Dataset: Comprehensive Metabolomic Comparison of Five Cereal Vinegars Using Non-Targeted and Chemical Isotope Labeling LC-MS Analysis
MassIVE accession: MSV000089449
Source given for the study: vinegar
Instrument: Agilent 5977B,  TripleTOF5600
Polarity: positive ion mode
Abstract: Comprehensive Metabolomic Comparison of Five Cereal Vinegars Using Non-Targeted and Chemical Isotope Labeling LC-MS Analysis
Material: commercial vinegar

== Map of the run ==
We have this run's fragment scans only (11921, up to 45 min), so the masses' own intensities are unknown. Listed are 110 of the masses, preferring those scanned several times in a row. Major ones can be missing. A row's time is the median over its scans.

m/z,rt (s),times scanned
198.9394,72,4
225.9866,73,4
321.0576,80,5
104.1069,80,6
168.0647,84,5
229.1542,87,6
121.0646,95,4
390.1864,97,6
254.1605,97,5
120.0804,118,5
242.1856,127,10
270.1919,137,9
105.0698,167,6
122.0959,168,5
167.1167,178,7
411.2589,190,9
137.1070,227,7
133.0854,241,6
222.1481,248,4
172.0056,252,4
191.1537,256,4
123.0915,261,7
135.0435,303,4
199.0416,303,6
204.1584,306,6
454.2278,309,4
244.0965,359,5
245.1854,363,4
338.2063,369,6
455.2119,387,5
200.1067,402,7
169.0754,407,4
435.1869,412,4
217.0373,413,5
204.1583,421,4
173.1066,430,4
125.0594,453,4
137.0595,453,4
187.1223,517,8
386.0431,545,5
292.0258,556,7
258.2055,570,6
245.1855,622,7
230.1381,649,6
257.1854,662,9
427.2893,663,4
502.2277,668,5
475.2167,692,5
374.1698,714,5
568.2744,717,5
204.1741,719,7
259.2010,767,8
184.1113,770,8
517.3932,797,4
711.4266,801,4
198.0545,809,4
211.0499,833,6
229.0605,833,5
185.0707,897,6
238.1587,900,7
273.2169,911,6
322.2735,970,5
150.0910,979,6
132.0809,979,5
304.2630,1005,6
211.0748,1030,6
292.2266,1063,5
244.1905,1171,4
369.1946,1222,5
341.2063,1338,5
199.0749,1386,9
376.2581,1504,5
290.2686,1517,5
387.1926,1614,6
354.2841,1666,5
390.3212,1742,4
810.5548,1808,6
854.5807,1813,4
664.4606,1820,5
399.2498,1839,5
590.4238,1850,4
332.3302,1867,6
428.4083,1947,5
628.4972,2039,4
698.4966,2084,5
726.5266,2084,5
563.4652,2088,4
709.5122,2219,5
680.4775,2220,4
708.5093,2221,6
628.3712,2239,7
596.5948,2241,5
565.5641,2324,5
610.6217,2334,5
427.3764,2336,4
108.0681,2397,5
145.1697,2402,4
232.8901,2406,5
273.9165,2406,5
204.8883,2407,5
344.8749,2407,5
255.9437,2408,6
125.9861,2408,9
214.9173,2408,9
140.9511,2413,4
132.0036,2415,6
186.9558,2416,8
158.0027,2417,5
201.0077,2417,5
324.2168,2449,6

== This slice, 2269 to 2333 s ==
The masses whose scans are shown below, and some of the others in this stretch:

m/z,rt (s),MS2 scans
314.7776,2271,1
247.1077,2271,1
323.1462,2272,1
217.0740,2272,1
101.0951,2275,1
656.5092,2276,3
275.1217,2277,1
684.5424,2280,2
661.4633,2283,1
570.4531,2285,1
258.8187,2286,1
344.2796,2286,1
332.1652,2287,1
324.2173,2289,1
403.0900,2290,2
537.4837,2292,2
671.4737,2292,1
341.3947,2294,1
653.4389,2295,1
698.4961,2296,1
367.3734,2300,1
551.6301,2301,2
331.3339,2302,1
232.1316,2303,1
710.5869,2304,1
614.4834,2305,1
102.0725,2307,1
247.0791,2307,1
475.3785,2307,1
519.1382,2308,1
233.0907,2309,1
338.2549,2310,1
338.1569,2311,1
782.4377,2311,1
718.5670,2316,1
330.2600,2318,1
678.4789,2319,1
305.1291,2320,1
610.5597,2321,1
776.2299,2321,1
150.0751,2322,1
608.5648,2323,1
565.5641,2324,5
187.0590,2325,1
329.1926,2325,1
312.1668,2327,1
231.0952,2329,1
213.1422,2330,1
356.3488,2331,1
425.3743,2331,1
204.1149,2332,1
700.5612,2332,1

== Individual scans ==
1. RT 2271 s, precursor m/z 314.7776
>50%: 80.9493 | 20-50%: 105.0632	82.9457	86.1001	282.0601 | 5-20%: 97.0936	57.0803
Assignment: Reads as inorganic or metal-containing ion. Confidence 0.80.

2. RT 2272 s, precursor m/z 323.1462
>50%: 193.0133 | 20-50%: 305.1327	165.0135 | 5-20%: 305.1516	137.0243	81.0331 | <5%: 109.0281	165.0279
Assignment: Tentative composition C17H23O6+. Confidence 0.71.
Structure candidates for C17H22O6 [M+H]+, most likely first: 0.15 4-(2-ethylhexoxycarbonyl)benzene-1,3-dicarboxylic acid, CCCCC(CC)COC(=O)c1ccc(C(=O)O)cc1C(=O)O; 0.05 4-octoxycarbonylphthalic acid, CCCCCCCCOC(=O)c1ccc(C(=O)O)c(C(=O)O)c1; 0.04 6-octoxycarbonyl-1,3-benzodioxole-5-carboxylic acid, CCCCCCCCOC(=O)c1cc2c(cc1C(=O)O)OCO2; 0.76 not listed
Peaks: 81.0331 = C5H5O+; 109.0281 = C6H5O2+; 137.0243 = C7H5O3+; 193.0133 = C9H5O5+

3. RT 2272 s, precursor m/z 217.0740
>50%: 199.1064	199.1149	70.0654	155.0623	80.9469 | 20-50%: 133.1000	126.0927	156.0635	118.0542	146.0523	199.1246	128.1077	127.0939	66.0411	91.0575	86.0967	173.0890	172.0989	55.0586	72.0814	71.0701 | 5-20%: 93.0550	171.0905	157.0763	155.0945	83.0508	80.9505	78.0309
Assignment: By mass alone: 128.1077 C7H14NO+, 93.0550 C3H9O3+, 86.0967 C5H12N+, 72.0814 C4H10N+, 70.0654 C4H8N+.

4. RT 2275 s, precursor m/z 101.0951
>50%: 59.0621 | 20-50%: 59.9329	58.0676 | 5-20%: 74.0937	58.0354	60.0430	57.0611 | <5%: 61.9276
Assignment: Tentative composition C6H13O+. Much of the strong signal is not assigned to this ion.

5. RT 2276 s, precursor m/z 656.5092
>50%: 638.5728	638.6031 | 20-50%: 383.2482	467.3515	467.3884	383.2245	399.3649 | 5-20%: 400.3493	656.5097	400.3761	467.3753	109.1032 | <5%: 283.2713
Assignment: Composition C37H70NO8+; not identified further. A better scan would help confirm this. Much of the strong signal is not assigned to this ion.

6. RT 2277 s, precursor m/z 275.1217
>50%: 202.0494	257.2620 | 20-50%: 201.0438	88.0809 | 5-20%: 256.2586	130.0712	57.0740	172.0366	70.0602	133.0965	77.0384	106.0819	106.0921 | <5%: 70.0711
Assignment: By mass alone: 133.0965 C5H13N2O2+, 77.0384 C6H5+.

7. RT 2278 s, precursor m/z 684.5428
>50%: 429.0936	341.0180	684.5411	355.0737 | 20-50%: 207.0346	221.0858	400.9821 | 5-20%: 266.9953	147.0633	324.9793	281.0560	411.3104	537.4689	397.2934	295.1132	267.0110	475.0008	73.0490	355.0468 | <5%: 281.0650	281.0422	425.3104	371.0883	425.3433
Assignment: Reads as siloxane background ion. Confidence 0.95.

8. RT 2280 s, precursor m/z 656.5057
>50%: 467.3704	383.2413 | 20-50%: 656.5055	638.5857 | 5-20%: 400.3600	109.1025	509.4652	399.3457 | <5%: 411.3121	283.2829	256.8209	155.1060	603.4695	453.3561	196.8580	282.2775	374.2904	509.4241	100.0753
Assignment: Tentative composition C37H70NO8+.
Peaks: 155.1060 = C9H15O2+; 383.2413 = C21H35O6+; 399.3457 = C24H47O4+; 411.3121 = C24H43O5+; 467.3704 = C28H51O5+; 656.5055 = precursor

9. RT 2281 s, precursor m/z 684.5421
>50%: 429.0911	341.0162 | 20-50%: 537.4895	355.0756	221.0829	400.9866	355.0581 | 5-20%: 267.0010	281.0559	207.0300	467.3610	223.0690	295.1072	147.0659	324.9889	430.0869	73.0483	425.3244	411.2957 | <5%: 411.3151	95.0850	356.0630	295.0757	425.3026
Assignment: Reads as siloxane background ion. Confidence 0.95.

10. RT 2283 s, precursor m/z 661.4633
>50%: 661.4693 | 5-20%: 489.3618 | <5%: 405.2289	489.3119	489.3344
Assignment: Composition C37H66NaO8+; not identified further. This ion alone may not settle the call.

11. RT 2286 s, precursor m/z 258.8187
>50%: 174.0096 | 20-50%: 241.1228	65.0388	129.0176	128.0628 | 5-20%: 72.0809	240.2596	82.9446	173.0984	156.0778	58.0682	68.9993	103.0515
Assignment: Tentative composition C4HCl6+.

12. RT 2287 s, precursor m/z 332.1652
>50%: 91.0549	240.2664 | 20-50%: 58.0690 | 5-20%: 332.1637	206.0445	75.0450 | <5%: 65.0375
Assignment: By mass alone: 91.0549 C7H7+, 75.0450 C3H7O2+.

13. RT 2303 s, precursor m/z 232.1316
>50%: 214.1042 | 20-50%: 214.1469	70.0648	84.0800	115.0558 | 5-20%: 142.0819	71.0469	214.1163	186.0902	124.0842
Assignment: By mass alone: 84.0800 C5H10N+, 70.0648 C4H8N+.

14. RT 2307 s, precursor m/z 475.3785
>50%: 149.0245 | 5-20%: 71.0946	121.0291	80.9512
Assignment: Tentative composition C30H51O4+. Confidence 0.62.
Peaks: 121.0291 = C7H5O2+; 149.0245 = C8H5O3+

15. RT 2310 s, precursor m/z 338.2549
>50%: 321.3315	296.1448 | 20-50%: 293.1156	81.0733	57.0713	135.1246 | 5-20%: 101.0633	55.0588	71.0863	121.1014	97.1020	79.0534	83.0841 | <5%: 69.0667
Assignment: By mass alone: 121.1014 C9H13+, 97.1020 C7H13+, 71.0863 C5H11+.

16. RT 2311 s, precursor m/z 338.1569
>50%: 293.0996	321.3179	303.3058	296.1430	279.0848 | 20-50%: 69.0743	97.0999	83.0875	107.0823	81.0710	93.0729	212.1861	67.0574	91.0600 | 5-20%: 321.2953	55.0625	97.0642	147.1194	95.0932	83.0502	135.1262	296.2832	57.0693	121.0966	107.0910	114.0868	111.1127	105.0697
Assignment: Tentative composition C17H24NO6+. This spectrum alone may not be enough to confirm it. Much of the strong signal is not assigned to this ion.

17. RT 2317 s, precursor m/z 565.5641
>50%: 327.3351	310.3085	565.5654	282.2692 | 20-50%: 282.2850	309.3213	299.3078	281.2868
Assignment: [M+H]+ of C36H72N2O2; a weak lead is N-[2-(hexadecanoylamino)ethyl]octadecanamide, CCCCCCCCCCCCCCCCCC(=O)NCCNC(=O)CCCCCCCCCCCCCCC or something close to it. Confidence 0.70.
Peaks: 299.3078 = C18H39N2O+; 310.3085 = C20H40NO+; 327.3351 = C20H43N2O+; 565.5654 = precursor

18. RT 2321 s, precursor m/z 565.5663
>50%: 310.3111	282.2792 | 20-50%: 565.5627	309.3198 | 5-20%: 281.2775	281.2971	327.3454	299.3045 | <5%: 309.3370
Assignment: Likely N-[2-(hexadecanoylamino)ethyl]octadecanamide, CCCCCCCCCCCCCCCCCC(=O)NCCNC(=O)CCCCCCCCCCCCCCC or a close isomer (C36H72N2O2, [M+H]+). Confidence 0.72.
Peaks: 281.2971 = C18H37N2+; 282.2792 = C18H36NO+; 299.3045 = C18H39N2O+; 310.3111 = C20H40NO+; 565.5627 = precursor

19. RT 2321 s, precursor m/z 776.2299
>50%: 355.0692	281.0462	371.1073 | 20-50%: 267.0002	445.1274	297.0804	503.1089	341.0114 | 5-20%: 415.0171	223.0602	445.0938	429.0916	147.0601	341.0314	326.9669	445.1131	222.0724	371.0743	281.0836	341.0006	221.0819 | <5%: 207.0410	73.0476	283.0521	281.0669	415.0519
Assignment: Reads as siloxane background ion. Confidence 0.95.

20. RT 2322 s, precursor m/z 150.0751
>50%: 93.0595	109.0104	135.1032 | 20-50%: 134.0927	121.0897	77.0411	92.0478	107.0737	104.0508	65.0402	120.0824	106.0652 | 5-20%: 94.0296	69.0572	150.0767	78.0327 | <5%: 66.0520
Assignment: Not annotated.

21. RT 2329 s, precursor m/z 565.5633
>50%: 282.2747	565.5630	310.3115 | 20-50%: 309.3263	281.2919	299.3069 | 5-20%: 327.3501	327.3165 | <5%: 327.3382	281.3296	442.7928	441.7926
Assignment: Composition C36H73N2O2+; not identified further. Confidence 1.00. Likely class: Fatty Acyls.
Peaks: 299.3069 = C18H39N2O+; 309.3263 = C20H41N2+; 310.3115 = C20H40NO+; 327.3382 = C20H43N2O+; 565.5630 = precursor

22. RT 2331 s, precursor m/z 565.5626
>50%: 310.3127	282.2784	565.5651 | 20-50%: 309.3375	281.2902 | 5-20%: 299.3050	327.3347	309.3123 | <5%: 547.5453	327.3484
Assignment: Likely N-[2-(hexadecanoylamino)ethyl]octadecanamide, CCCCCCCCCCCCCCCCCC(=O)NCCNC(=O)CCCCCCCCCCCCCCC or a close isomer (C36H72N2O2, [M+H]+). Confidence 0.71.
Peaks: 282.2784 = C18H36NO+; 299.3050 = C18H39N2O+; 310.3127 = C20H40NO+; 565.5651 = precursor

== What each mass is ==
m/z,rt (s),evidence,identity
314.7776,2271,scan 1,probably an inorganic or metal-containing ion
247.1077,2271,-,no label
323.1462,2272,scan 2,tentatively C17H23O6+
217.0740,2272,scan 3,no label
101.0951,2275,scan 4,tentatively C6H13O+ (the spectrum may be mixed)
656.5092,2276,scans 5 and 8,probably C37H70NO8+ (the spectrum may be mixed)
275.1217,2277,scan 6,no label
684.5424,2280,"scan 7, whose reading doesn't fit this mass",no label
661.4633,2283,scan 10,probably C37H66NaO8+
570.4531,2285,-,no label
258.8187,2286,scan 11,tentatively C4HCl6+
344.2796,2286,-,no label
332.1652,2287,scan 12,no label
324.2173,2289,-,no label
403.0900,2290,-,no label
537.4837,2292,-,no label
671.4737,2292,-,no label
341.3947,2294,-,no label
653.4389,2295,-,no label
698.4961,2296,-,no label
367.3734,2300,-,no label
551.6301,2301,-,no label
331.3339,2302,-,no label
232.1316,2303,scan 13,no label
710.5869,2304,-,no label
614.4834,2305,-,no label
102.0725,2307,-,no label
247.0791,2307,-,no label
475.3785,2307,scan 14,tentatively C30H51O4+
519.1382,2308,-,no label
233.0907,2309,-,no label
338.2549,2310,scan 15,no label
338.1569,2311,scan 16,tentatively C17H24NO6+ (the spectrum may be mixed)
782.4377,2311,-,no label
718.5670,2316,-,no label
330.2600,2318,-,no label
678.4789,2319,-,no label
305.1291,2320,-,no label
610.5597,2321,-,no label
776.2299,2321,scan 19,probably a siloxane background ion
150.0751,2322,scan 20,no label
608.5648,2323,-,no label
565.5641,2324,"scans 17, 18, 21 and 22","likely N-[2-(hexadecanoylamino)ethyl]octadecanamide or an isomer, C36H72N2O2 [M+H]+, usually a lab contaminant"
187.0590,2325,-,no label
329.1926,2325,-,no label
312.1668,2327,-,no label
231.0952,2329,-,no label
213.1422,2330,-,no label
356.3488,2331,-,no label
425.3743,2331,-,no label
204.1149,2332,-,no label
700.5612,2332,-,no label